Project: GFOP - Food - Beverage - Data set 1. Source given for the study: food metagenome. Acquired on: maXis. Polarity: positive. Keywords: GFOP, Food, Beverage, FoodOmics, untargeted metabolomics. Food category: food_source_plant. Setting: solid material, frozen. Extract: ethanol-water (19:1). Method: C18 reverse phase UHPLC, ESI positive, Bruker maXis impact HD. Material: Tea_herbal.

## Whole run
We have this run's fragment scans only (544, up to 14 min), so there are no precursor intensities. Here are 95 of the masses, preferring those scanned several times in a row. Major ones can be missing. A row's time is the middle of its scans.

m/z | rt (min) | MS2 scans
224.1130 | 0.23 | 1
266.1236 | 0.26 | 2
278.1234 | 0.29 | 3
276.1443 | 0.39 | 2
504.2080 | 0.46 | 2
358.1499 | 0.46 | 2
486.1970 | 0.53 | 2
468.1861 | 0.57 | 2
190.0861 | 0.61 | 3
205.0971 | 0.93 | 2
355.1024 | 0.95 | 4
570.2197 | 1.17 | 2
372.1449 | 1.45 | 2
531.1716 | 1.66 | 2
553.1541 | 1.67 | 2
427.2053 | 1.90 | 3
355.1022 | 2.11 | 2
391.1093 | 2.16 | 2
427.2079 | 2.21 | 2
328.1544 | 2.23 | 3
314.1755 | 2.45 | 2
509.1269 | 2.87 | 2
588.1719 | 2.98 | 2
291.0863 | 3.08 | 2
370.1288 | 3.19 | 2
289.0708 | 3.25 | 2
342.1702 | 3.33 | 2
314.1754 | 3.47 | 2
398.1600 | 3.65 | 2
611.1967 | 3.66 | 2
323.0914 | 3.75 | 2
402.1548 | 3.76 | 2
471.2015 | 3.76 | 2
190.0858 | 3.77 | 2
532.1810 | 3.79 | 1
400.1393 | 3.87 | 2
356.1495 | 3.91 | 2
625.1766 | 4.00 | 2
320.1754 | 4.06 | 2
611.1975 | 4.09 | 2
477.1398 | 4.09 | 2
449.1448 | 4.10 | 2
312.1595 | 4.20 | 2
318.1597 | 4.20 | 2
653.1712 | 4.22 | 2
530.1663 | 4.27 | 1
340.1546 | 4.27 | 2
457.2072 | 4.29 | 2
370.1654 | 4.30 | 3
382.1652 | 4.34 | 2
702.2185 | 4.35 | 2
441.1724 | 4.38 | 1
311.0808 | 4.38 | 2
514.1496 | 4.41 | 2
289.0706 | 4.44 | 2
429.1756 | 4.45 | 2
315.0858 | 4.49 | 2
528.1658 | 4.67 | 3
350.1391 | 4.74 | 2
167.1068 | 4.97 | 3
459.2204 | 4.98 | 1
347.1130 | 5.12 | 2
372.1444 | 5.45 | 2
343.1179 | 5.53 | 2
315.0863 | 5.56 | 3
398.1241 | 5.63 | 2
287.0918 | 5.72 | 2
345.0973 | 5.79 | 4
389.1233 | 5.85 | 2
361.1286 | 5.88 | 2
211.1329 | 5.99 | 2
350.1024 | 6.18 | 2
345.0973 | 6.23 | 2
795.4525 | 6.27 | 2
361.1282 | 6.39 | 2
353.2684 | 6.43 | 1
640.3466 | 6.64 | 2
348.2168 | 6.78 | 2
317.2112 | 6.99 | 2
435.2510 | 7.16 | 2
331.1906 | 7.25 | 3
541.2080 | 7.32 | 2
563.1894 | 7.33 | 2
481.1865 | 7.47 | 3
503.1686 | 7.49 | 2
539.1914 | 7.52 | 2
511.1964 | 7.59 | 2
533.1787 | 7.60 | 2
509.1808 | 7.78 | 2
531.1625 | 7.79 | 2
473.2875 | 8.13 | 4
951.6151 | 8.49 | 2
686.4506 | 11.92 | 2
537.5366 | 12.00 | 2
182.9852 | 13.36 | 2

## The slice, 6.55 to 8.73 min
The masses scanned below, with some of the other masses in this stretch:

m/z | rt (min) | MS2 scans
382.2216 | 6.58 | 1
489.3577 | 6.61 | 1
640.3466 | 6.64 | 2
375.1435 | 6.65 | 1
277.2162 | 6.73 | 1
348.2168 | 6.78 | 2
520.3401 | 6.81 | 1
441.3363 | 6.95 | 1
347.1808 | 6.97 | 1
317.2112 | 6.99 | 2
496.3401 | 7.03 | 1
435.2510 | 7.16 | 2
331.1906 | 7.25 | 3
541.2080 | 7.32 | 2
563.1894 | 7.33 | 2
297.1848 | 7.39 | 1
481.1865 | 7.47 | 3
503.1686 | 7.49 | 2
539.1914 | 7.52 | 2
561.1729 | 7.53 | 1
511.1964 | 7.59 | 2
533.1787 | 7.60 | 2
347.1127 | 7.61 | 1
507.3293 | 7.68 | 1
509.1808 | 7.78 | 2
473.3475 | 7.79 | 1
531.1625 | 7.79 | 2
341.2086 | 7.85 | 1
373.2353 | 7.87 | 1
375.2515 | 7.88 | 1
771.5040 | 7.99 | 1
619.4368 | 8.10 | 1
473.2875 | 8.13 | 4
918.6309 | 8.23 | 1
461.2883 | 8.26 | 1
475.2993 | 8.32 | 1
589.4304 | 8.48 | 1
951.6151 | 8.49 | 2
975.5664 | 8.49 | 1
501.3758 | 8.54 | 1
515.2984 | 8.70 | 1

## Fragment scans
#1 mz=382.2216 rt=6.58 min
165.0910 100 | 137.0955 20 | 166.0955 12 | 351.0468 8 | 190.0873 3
Tentative formulas, best first: C20H32NO6+ 0.25.

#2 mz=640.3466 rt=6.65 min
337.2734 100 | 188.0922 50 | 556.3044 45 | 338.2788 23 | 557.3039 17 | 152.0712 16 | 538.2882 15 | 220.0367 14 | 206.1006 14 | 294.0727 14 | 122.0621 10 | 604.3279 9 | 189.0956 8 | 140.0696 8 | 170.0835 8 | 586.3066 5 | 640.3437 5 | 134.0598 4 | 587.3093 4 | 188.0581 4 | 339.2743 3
Ion C29H55NO12P+, likely [M+H]+ of C29H54NO12P; structure open. Estimated probability 0.98. Class: Glycerophospholipids.
Structure candidates for C29H54NO12P [M+H]+, most likely first:
CCCCCC=CCC=CCCCCCCCC(=O)OCC(O)COP(=O)(O)OCCNCC1(O)OCC(O)C(O)C1O, p=0.44
CCCCCC=CCC=CCCCCCCCC(=O)OC(CO)COP(=O)(O)OCCNCC1(O)OCC(O)C(O)C1O, p=0.27
Hexosyl LPE 18:2, CCCCCC=CCC=CCCCCCCCC(=O)OC(CO)COP(=O)(O)OCCNC1OC(CO)C(O)C(O)C1O, p=0.06
none of these, p=0.23
Peaks:
640.3437 C29H55NO12P+ (precursor)
556.3044 C28H47NO8P+
337.2734 C21H37O3+
220.0367 C7H11NO5P+
188.0922 C8H14NO4+
152.0712 C8H10NO2+
134.0598 C8H8NO+

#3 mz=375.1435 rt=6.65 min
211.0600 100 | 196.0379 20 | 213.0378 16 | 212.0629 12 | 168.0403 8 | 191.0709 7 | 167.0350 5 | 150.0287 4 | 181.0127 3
Ion C20H23O7+, likely [M+H]+ of C20H22O7; structure open. Estimated probability 0.96.
Peaks:
211.0600 C10H11O5+ (loss of C10H12O2)
196.0379 C9H8O5+•
191.0709 C11H11O3+ (loss of C9H12O4)
167.0350 C8H7O4+

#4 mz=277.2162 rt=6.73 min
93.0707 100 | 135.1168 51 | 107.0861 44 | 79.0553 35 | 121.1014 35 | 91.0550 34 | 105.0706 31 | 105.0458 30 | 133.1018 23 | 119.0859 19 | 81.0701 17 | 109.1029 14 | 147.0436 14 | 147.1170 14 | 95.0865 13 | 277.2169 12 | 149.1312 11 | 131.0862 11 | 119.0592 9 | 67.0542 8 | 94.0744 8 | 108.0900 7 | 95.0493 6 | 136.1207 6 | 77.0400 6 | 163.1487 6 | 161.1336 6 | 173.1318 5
Ion formula C18H29O2+; adduct and structure open. Estimated probability 1.00. Class: Fatty Acyls.
Peaks:
277.2169 C18H29O2+ (precursor)
173.1318 C13H17+ (loss of C5H12O2)
163.1487 C12H19+ (loss of C6H10O2)
161.1336 C12H17+ (loss of C6H12O2)
147.1170 C11H15+ (loss of C7H14O2)
135.1168 C10H15+ (loss of C8H14O2)
133.1018 C10H13+ (loss of C8H16O2)
131.0862 C10H11+ (loss of C8H18O2)
121.1014 C9H13+ (loss of C9H16O2)
119.0859 C9H11+ (loss of C9H18O2)
107.0861 C8H11+ (loss of C10H18O2)
105.0706 C8H9+ (loss of C10H20O2)
95.0865 C7H11+ (loss of C11H18O2)
95.0493 C6H7O+ (loss of C12H22O)
93.0707 C7H9+ (loss of C11H20O2)
91.0550 C7H7+ (loss of C11H22O2)
81.0701 C6H9+ (loss of C12H20O2)
79.0553 C6H7+ (loss of C12H22O2)
67.0542 C5H7+

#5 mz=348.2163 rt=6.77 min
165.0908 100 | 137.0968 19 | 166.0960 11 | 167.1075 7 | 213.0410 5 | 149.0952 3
Ion formula C20H30NO4+; adduct and structure open. Estimated probability 0.93.
Structure candidates for C20H26O4 [M+NH4]+, most likely first:
2-Methoxy-6-(2-methoxy-4-propylphenoxy)-4-propylphenol, CCCc1ccc(Oc2cc(CCC)cc(OC)c2O)c(OC)c1, p=0.18
none of these, p=0.82
Peaks:
167.1075 C10H15O2+ (loss of C10H15NO2)
165.0908 C10H13O2+ (loss of C10H17NO2)
137.0968 C9H13O+

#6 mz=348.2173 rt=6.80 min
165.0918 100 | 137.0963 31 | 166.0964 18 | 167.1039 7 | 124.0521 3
Ion formula C20H30NO4+; adduct and structure open. Estimated probability 0.93.
Structure candidates for C20H26O4 [M+NH4]+, most likely first:
2-Methoxy-6-(2-methoxy-4-propylphenoxy)-4-propylphenol, CCCc1ccc(Oc2cc(CCC)cc(OC)c2O)c(OC)c1, p=0.18
none of these, p=0.82
Peaks:
165.0918 C10H13O2+ (loss of C10H17NO2)
137.0963 C9H13O+

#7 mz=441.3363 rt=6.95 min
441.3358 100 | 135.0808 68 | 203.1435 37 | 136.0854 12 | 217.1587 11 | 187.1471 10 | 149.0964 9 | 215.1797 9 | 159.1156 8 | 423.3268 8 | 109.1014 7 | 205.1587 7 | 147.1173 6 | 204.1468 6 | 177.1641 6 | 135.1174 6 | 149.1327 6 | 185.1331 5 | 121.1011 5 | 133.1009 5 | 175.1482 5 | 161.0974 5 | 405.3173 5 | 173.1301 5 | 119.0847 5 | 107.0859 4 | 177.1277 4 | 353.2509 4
Ion formula C29H45O3+; adduct and structure open. Estimated probability 1.00. Class: Prenol lipids.
Peaks:
441.3358 C29H45O3+ (precursor)
423.3268 C29H43O2+ (loss of H2O)
405.3173 C29H41O+ (loss of 2 H2O)
217.1587 C15H21O+
215.1797 C16H23+
205.1587 C14H21O+
203.1435 C14H19O+
185.1331 C14H17+
177.1641 C13H21+
177.1277 C12H17O+
175.1482 C13H19+
149.1327 C11H17+
149.0964 C10H13O+
147.1173 C11H15+
135.1174 C10H15+
135.0808 C9H11O+
133.1009 C10H13+
121.1011 C9H13+
109.1014 C8H13+
107.0859 C8H11+

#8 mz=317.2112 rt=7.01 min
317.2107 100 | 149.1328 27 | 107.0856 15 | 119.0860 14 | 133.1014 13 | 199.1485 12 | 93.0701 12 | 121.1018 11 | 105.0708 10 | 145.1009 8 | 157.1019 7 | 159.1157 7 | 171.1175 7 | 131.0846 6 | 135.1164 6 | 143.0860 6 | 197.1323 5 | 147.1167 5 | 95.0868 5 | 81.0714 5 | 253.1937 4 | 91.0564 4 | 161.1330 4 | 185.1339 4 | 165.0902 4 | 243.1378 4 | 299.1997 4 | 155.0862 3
Ion formula C20H29O3+; adduct and structure open. Estimated probability 1.00.
Peaks:
317.2107 C20H29O3+ (precursor)
243.1378 C16H19O2+ (loss of C4H10O)
199.1485 C15H19+ (loss of C5H10O3)
197.1323 C15H17+ (loss of C5H12O3)
171.1175 C13H15+ (loss of C7H14O3)
161.1330 C12H17+ (loss of C8H12O3)
157.1019 C12H13+ (loss of C8H16O3)
155.0862 C12H11+ (loss of C8H18O3)
149.1328 C11H17+ (loss of C9H12O3)
147.1167 C11H15+ (loss of C9H14O3)
145.1009 C11H13+ (loss of C9H16O3)
143.0860 C11H11+ (loss of C9H18O3)
135.1164 C10H15+ (loss of C10H14O3)
133.1014 C10H13+ (loss of C10H16O3)
121.1018 C9H13+ (loss of C11H16O3)
119.0860 C9H11+ (loss of C11H18O3)
107.0856 C8H11+
105.0708 C8H9+
93.0701 C7H9+

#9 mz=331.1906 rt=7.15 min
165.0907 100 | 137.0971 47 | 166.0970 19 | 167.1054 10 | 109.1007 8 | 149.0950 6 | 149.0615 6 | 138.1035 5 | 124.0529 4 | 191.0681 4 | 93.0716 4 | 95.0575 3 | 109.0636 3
Ion formula C20H27O4+; adduct and structure open. Estimated probability 0.99.
Peaks:
165.0907 C10H13O2+ (loss of C10H14O2)
137.0971 C9H13O+ (loss of C11H14O3)
109.1007 C8H13+

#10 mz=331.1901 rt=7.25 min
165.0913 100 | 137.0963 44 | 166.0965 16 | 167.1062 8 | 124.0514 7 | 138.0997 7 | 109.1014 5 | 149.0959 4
Ion formula C20H27O4+; adduct and structure open. Estimated probability 0.99.
Peaks:
167.1062 C10H15O2+ (loss of C10H12O2)
165.0913 C10H13O2+ (loss of C10H14O2)
149.0959 C10H13O+ (loss of C10H14O3)
137.0963 C9H13O+ (loss of C11H14O3)
109.1014 C8H13+

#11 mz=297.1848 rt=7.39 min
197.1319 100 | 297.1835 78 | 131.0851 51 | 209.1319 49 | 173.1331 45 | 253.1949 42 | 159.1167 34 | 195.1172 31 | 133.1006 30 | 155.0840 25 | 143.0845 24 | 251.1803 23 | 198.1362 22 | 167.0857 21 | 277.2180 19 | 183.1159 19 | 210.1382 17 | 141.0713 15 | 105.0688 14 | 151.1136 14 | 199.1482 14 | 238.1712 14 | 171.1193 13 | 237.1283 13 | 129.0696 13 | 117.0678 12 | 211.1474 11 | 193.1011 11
Mass differences fit CO2 to 253.1949, CH2O2 to 251.1803. By mass alone: 173.1331 C13H17+, 159.1167 C12H15+, 129.0696 C10H9+.

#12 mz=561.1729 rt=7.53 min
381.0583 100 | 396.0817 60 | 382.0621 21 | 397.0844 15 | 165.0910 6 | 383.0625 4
Tentative formulas, best first: C18H35N4O12P2+ 0.09.

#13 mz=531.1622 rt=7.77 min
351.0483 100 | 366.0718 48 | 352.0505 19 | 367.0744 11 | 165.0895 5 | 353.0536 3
No confident match or formula.

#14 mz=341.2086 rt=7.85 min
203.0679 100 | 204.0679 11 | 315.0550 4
Best ion formula, uncertain: C20H30NaO3+. Estimated probability 0.72.
Peaks:
203.0679 C10H12NaO3+ (loss of C10H18)

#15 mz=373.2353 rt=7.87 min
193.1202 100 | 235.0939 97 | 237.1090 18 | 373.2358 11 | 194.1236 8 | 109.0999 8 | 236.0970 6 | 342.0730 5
Best ion formula, uncertain: C21H34NaO4+. Estimated probability 0.72.
Peaks:
373.2358 C21H34NaO4+ (precursor)
235.0939 C11H16NaO4+ (loss of C10H18)
193.1202 C10H18NaO2+ (loss of C11H16O2)

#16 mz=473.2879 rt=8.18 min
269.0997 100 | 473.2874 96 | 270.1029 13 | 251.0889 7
Ion C26H42NaO6+, likely [M+Na]+ of C26H42O6; structure open. Estimated probability 0.97.
Peaks:
473.2874 C26H42NaO6+ (precursor)
269.0997 C11H18NaO6+
251.0889 C11H16NaO5+

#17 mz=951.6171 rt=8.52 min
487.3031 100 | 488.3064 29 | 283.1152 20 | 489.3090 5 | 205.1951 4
Ion formula C54H88NaO12+; adduct and structure open. Estimated probability 0.94.
Peaks:
487.3031 C27H44NaO6+
283.1152 C12H20NaO6+

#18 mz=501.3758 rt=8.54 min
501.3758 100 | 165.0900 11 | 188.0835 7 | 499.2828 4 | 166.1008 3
Best ion formula, uncertain: C26H54NaO7+. This ion alone may not settle the call.

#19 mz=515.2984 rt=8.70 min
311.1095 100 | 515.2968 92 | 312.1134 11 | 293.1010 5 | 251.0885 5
Ion C28H44NaO7+, likely [M+Na]+ of C28H44O7; structure open.

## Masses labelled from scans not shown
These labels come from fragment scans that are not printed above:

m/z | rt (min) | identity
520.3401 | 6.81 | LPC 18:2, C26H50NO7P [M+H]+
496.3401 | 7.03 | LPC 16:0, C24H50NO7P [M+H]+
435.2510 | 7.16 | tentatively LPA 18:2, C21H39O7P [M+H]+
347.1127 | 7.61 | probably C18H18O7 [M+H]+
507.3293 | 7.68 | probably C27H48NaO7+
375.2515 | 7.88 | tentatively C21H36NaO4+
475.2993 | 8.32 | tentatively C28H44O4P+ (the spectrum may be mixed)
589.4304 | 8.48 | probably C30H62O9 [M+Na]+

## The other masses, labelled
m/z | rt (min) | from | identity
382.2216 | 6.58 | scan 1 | unlabelled
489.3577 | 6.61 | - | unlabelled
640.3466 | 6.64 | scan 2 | probably C29H54NO12P [M+H]+
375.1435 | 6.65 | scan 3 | probably C20H22O7 [M+H]+
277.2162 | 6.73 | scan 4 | C18H29O2+
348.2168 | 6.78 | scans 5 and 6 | C20H30NO4+
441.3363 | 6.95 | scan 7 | C29H45O3+
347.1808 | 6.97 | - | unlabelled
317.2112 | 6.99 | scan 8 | C20H29O3+
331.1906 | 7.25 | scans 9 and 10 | C20H27O4+
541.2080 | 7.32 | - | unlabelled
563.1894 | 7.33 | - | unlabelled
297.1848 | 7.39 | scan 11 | unlabelled
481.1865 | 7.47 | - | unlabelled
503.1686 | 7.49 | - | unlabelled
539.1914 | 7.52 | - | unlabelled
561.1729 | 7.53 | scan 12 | unlabelled
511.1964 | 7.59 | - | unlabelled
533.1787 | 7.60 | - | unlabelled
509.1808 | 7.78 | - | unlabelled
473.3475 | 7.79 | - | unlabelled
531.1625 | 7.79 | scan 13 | unlabelled
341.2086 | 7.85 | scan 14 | tentatively C20H30NaO3+
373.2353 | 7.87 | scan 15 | tentatively C21H34NaO4+
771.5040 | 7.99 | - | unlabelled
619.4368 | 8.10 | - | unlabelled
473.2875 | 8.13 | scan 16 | probably C26H42O6 [M+Na]+
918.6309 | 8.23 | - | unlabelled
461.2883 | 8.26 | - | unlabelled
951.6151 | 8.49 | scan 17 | C54H88NaO12+
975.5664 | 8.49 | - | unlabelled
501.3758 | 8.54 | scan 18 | tentatively C26H54NaO7+
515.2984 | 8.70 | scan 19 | probably C28H44O7 [M+Na]+